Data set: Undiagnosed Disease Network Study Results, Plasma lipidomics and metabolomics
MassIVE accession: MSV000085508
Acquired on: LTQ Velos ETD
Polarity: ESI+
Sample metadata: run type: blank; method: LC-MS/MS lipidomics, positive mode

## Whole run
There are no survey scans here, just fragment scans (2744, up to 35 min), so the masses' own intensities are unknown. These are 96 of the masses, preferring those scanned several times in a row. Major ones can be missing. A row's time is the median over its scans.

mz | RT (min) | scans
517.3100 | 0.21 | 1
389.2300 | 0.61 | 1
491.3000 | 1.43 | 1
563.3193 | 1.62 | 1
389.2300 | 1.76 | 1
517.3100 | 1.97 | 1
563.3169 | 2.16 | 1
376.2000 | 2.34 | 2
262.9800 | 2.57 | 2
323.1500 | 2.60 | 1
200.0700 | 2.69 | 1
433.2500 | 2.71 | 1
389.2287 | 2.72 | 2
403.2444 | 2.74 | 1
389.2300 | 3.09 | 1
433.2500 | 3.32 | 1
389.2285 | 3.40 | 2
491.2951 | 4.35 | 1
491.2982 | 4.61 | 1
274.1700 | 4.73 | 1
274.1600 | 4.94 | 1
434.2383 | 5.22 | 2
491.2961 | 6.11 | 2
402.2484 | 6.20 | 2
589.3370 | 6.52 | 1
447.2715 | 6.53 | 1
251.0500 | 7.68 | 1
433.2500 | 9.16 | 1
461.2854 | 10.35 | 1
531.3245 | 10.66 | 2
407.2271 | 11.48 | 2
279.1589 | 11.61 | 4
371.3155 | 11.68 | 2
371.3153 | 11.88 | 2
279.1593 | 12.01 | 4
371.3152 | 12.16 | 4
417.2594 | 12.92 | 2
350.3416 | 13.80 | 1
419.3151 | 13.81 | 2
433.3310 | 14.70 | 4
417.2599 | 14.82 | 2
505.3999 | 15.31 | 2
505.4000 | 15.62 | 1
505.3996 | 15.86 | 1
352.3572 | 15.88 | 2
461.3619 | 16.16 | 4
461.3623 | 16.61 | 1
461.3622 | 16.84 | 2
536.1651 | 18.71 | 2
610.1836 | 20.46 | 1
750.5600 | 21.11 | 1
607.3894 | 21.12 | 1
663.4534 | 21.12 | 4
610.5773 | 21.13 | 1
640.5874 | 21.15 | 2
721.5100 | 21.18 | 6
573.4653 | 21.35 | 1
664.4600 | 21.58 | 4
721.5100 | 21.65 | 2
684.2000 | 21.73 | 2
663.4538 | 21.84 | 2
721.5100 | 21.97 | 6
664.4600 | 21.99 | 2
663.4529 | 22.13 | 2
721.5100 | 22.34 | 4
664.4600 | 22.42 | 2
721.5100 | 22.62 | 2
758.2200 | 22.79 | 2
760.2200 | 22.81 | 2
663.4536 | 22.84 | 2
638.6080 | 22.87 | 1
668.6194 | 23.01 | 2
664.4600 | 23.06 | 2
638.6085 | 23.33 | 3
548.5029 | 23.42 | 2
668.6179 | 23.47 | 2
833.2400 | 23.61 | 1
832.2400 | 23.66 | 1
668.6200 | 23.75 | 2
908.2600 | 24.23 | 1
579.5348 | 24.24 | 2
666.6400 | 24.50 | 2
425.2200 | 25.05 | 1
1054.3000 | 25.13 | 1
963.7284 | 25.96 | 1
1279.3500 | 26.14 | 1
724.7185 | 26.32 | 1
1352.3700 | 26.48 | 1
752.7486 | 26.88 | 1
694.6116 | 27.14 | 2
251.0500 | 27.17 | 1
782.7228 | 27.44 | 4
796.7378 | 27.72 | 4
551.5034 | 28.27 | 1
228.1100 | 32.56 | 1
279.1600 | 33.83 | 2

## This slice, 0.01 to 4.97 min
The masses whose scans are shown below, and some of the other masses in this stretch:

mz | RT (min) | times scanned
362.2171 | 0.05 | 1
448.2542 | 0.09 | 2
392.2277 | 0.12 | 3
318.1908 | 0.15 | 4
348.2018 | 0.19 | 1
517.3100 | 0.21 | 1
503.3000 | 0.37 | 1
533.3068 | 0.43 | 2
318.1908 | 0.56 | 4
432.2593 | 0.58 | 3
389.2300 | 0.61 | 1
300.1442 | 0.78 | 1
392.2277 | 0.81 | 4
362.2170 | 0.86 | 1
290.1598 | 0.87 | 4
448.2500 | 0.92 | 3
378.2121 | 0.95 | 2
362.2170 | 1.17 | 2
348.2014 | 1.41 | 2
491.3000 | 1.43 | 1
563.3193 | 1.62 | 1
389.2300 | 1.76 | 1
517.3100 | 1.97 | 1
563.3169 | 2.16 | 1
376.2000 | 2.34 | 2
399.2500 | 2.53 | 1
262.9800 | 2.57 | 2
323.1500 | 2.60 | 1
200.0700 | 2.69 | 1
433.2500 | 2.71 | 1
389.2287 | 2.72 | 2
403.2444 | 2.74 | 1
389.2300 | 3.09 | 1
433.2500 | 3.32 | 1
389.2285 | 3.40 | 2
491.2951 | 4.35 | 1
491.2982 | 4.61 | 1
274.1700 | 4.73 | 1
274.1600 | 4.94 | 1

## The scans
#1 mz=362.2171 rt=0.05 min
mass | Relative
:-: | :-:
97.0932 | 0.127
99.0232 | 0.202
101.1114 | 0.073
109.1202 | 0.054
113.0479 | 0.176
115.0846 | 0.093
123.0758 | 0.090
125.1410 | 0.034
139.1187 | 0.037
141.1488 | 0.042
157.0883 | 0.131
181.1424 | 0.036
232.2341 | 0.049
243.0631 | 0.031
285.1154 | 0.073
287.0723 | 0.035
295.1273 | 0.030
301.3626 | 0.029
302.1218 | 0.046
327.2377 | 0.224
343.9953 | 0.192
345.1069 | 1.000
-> The ion is C17H32NO7+. This scan alone may not settle the call. Much of the strong signal is not assigned to this ion.

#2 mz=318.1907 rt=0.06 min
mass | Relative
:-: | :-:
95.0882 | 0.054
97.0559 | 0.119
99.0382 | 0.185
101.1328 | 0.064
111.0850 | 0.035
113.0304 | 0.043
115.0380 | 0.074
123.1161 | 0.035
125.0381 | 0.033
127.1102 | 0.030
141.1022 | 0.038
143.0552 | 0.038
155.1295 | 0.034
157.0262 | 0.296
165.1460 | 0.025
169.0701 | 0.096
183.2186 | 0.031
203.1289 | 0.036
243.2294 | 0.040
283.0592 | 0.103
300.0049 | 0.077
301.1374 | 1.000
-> The ion is C15H28NO6+. This scan alone may not settle the call. Much of the strong signal is not assigned to this ion.

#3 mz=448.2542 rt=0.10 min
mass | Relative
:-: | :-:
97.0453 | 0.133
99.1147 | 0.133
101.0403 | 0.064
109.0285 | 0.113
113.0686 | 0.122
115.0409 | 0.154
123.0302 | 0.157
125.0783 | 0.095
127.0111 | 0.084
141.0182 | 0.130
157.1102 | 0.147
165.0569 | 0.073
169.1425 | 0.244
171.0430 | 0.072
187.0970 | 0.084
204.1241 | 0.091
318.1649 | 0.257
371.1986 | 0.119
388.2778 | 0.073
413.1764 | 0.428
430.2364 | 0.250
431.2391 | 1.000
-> Small ions: 141.0182 C6H5O4+, 109.0285 C6H5O2+. No confident formula. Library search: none.

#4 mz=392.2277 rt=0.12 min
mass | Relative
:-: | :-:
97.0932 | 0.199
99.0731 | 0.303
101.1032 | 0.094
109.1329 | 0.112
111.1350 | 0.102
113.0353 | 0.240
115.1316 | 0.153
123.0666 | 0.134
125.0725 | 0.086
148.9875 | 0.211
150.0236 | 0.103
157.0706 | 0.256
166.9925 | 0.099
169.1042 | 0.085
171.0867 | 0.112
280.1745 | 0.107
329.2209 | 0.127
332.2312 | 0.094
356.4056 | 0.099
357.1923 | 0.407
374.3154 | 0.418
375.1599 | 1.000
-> Small ions: 123.0666 C5H7N4+. No confident formula. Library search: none.

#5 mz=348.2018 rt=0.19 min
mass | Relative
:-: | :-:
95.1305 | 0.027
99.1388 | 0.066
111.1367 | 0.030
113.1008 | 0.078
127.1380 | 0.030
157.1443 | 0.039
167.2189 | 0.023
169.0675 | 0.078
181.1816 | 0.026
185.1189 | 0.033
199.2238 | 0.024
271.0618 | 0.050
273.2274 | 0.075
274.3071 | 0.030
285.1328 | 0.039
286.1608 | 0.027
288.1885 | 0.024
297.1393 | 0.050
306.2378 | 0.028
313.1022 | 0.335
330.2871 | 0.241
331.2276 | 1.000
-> Ion formula probably C16H30NO7+. This scan alone may not settle the call. Much of the strong signal is not assigned to this ion.

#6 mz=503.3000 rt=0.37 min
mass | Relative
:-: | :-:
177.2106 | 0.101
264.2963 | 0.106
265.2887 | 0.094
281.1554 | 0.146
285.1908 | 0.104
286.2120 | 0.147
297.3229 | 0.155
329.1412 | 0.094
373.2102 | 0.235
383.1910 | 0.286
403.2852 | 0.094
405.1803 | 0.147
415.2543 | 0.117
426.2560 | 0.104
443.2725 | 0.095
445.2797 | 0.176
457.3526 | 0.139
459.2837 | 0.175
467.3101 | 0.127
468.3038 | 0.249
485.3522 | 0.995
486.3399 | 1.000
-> Ion formula probably C29H43O7+. This scan alone may not settle the call. Much of the strong signal is not assigned to this ion.

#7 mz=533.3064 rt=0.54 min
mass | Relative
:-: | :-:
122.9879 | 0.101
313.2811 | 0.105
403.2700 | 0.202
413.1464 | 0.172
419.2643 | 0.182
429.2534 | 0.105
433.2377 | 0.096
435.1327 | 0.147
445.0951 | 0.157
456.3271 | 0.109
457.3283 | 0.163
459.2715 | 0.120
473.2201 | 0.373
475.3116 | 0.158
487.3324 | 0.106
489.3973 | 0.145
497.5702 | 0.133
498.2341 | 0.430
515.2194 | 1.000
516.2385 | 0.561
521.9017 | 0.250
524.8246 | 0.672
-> Ion formula probably C28H46NaO8+. This scan alone may not settle the call. Much of the strong signal is not assigned to this ion.

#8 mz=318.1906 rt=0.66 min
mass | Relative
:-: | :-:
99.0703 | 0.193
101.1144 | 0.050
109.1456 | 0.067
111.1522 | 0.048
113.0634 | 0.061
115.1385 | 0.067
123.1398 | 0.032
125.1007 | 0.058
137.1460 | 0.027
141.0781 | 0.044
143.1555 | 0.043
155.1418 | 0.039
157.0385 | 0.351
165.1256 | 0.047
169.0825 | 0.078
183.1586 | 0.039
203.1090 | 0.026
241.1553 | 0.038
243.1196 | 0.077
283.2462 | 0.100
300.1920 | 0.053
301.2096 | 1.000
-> Ion formula probably C15H28NO6+. This scan alone may not settle the call. Much of the strong signal is not assigned to this ion.

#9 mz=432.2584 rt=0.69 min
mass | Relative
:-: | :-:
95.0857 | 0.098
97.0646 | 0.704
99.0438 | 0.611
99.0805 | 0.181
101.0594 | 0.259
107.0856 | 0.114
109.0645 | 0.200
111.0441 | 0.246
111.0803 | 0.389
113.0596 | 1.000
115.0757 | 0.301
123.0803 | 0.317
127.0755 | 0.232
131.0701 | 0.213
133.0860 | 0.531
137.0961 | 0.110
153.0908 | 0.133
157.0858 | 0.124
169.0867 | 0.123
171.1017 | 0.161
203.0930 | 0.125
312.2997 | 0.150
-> Tentative formulas, best first: C21H38NO8+ 0.71. The first would be C21H34O8 as [M+NH4]+. Assuming C21H38NO8+: peaks explained: 171.1017 C9H15O3+, 169.0867 C9H13O3+, 157.0858 C8H13O3+, 153.0908 C9H13O2+, 137.0961 C9H13O+, 133.0860 C6H13O3+, 131.0701 C6H11O3+, 127.0755 C7H11O2+, 123.0803 C8H11O+, 115.0757 C6H11O2+, 113.0596 C6H9O2+, 111.0803 C7H11O+, 111.0441 C6H7O2+, 109.0645 C7H9O+, 107.0856 C8H11+, 101.0594 C5H9O2+, 99.0805 C6H11O+, 99.0438 C5H7O2+, 97.0646 C6H9O+, 95.0857 C7H11+. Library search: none.

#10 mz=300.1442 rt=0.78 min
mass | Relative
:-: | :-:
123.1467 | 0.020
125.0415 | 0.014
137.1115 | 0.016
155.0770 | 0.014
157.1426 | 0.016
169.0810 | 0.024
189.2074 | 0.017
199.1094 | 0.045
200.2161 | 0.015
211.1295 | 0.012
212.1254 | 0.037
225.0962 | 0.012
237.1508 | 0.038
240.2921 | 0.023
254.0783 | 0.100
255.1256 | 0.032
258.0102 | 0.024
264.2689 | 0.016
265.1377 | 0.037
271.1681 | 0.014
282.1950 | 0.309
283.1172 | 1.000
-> Ion formula probably C14H22NO6+. Confidence 0.63.
Fragment ions: 283.1172 C14H19O6+ | 254.0783 C12H14O6+•

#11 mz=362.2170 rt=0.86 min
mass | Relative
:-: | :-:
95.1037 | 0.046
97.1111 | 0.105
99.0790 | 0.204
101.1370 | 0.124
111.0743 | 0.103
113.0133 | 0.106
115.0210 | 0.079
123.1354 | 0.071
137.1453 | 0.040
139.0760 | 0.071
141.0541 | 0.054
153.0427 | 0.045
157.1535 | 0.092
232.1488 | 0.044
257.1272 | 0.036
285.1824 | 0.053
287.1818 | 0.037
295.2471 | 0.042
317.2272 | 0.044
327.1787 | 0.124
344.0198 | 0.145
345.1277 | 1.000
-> The ion is C17H32NO7+. This scan alone may not settle the call. Much of the strong signal is not assigned to this ion.

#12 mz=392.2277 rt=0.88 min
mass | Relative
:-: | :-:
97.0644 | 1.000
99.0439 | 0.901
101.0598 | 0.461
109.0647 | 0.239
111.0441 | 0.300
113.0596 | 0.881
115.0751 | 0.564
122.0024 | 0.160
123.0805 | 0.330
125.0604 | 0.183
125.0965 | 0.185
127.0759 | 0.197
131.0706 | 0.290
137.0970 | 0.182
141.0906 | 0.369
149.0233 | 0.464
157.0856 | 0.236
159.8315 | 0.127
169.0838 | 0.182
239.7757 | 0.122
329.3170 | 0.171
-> Ion formula probably C18H34NO8+. Confidence 0.64.
Fragment ions: 157.0856 C8H13O3+ | 149.0233 C8H5O3+ | 141.0906 C8H13O2+ | 137.0970 C9H13O+ | 131.0706 C6H11O3+ | 127.0759 C7H11O2+ | 125.0965 C8H13O+ | 125.0604 C7H9O2+ | 123.0805 C8H11O+ | 115.0751 C6H11O2+ | 113.0596 C6H9O2+ | 111.0441 C6H7O2+ | 109.0647 C7H9O+ | 101.0598 C5H9O2+ | 99.0439 C5H7O2+ | 97.0644 C6H9O+

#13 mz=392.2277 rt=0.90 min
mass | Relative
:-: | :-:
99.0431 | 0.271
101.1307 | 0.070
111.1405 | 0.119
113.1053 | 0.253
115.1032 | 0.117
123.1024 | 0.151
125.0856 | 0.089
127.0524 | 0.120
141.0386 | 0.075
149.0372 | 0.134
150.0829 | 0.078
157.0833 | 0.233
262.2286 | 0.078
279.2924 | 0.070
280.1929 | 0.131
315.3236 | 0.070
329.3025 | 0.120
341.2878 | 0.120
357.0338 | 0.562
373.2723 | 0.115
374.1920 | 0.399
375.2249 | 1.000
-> Ion formula probably C18H34NO8+.

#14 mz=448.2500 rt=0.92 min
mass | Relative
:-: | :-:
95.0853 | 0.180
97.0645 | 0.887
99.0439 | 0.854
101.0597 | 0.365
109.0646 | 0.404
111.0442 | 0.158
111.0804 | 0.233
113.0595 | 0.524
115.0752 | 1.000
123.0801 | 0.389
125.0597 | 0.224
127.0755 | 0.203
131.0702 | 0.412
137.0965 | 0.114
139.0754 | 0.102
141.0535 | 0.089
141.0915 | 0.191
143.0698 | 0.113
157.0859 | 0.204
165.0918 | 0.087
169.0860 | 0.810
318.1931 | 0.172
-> Small ions: 169.0860 C9H13O3+, 157.0859 C8H13O3+, 143.0698 C7H11O3+, 141.0915 C8H13O2+, 139.0754 C8H11O2+, 137.0965 C9H13O+, 131.0702 C6H11O3+, 127.0755 C7H11O2+, 125.0597 C7H9O2+, 123.0801 C8H11O+, 115.0752 C6H11O2+, 113.0595 C6H9O2+, 111.0804 C7H11O+, 111.0442 C6H7O2+, 109.0646 C7H9O+, 101.0597 C5H9O2+, 99.0439 C5H7O2+, 97.0645 C6H9O+, 95.0853 C7H11+. No confident formula. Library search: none.

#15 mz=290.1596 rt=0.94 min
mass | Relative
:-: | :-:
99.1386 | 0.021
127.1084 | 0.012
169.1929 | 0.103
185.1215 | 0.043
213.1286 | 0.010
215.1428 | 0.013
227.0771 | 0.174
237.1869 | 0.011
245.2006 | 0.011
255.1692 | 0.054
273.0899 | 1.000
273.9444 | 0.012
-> The ion is C13H24NO6+. This scan alone may not settle the call. Much of the strong signal is not assigned to this ion.

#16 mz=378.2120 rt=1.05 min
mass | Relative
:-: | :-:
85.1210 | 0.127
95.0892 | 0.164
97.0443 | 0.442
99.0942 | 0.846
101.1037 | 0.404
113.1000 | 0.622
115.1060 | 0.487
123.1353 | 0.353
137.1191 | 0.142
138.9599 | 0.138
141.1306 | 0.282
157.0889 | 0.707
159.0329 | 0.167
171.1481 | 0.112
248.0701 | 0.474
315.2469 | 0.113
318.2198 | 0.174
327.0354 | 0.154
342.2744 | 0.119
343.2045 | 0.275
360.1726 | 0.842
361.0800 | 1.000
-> The ion is C17H32NO8+. This scan alone may not settle the call. Much of the strong signal is not assigned to this ion.

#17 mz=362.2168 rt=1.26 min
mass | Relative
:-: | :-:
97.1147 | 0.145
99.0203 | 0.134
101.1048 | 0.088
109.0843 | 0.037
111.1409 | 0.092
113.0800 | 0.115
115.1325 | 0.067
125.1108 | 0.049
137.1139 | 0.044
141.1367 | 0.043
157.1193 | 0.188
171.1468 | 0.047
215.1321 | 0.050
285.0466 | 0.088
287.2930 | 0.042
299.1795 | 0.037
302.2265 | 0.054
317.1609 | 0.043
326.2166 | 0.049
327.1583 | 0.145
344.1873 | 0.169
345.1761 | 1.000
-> The ion is C17H32NO7+. This scan alone may not settle the call.

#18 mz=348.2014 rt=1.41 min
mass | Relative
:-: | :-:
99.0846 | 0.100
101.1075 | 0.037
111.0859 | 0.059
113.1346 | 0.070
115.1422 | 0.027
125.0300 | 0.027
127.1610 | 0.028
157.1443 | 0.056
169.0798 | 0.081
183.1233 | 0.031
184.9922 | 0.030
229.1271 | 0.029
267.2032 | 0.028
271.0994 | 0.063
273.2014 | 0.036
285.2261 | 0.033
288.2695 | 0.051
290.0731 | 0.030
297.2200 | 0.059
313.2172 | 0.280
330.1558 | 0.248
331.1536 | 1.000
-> Ion formula probably C16H30NO7+. This scan alone may not settle the call. Much of the strong signal is not assigned to this ion.

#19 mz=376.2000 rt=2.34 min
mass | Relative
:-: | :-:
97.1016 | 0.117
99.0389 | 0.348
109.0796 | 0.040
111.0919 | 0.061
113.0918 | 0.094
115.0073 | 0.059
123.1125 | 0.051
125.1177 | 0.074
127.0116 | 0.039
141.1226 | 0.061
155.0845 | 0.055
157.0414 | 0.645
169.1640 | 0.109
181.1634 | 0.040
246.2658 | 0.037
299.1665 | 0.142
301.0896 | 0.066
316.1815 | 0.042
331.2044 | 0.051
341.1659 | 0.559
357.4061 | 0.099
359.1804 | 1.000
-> Small ions: 111.0919 C6H11N2+, 97.1016 C7H13+. No confident formula. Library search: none.

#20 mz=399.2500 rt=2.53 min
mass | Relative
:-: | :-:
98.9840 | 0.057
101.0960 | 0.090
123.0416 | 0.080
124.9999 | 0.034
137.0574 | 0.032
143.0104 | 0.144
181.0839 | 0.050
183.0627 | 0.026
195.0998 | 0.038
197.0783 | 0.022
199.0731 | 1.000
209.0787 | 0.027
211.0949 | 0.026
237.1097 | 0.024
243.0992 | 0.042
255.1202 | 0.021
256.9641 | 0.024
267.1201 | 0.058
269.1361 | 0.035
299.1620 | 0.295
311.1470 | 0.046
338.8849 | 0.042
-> [M+H]+ of C18H39O7P, probably Tri(butoxyethyl)phosphate, CCCCOCCOP(=O)(OCCOCCCC)OCCOCCCC. Confidence 0.89. Class: Organic phosphoric acids and derivatives.
Fragment ions: 299.1620 C12H28O6P+ (*OP(=O)(OCCOCCCC)OCCOCCCC) | 243.0992 C8H20O6P+ | 199.0731 C6H16O5P+ | 143.0104 C2H8O5P+ | 101.0960 C6H13O+ (*CCOCCCC) | 98.9840 H4O4P+
Structure candidates for C18H39O7P [M+H]+, most likely first: 0.89 Tri(butoxyethyl)phosphate, CCCCOCCOP(=O)(OCCOCCCC)OCCOCCCC | 0.11 other

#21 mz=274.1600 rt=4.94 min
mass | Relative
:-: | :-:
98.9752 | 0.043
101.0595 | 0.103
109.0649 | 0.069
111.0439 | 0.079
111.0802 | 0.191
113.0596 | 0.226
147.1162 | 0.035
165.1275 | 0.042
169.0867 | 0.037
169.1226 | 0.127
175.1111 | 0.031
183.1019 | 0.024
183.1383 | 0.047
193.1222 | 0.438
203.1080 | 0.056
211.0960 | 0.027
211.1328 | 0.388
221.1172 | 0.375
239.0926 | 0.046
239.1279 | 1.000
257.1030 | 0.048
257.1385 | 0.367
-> Small ions: 169.1226 C10H17O2+, 113.0596 C6H9O2+, 111.0802 C7H11O+, 111.0439 C6H7O2+, 109.0649 C7H9O+, 101.0595 C5H9O2+. No confident formula. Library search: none.

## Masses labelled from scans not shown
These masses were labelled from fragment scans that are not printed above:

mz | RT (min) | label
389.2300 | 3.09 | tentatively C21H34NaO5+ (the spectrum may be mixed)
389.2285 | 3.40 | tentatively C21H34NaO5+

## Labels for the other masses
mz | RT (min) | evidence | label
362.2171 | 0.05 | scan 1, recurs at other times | probably C17H32NO7+ (the spectrum may be mixed) (perhaps background, or a peak's tail)
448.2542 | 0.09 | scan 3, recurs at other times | unknown (perhaps background, or a peak's tail)
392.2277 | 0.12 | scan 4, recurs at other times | unknown (perhaps background, or a peak's tail)
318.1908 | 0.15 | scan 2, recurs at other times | probably C15H28NO6+ (the spectrum may be mixed) (perhaps background, or a peak's tail)
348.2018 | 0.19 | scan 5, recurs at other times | tentatively C16H30NO7+ (the spectrum may be mixed) (perhaps background, or a peak's tail)
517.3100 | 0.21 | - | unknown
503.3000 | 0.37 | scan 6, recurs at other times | tentatively C29H43O7+ (the spectrum may be mixed) (perhaps background, or a peak's tail)
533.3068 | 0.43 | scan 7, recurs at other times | tentatively C28H46NaO8+ (the spectrum may be mixed) (perhaps background, or a peak's tail)
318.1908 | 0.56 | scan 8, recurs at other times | tentatively C15H28NO6+ (the spectrum may be mixed) (perhaps background, or a peak's tail)
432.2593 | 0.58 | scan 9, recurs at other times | unknown (perhaps background, or a peak's tail)
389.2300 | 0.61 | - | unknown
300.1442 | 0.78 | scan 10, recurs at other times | tentatively C14H22NO6+ (perhaps background, or a peak's tail)
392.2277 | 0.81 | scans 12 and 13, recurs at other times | tentatively C18H34NO8+ (perhaps background, or a peak's tail)
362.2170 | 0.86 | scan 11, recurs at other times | probably C17H32NO7+ (the spectrum may be mixed) (perhaps background, or a peak's tail)
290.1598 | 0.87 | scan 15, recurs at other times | probably C13H24NO6+ (the spectrum may be mixed) (perhaps background, or a peak's tail)
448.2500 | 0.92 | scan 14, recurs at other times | unknown (perhaps background, or a peak's tail)
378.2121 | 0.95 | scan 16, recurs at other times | probably C17H32NO8+ (the spectrum may be mixed) (perhaps background, or a peak's tail)
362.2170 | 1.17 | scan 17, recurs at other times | probably C17H32NO7+ (perhaps background, or a peak's tail)
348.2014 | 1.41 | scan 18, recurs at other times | tentatively C16H30NO7+ (the spectrum may be mixed) (perhaps background, or a peak's tail)
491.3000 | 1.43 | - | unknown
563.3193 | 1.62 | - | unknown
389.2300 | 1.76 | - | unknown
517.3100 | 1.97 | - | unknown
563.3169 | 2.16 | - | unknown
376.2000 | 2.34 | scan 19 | unknown
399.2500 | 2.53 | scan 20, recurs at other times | likely Tri(butoxyethyl)phosphate, C18H39O7P [M+H]+, usually a lab contaminant (perhaps background, or a peak's tail)
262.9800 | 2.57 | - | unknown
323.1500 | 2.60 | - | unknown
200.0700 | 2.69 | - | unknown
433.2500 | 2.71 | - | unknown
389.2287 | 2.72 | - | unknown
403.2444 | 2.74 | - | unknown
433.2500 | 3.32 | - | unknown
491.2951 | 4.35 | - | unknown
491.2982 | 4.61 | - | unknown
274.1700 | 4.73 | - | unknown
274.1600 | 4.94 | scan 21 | unknown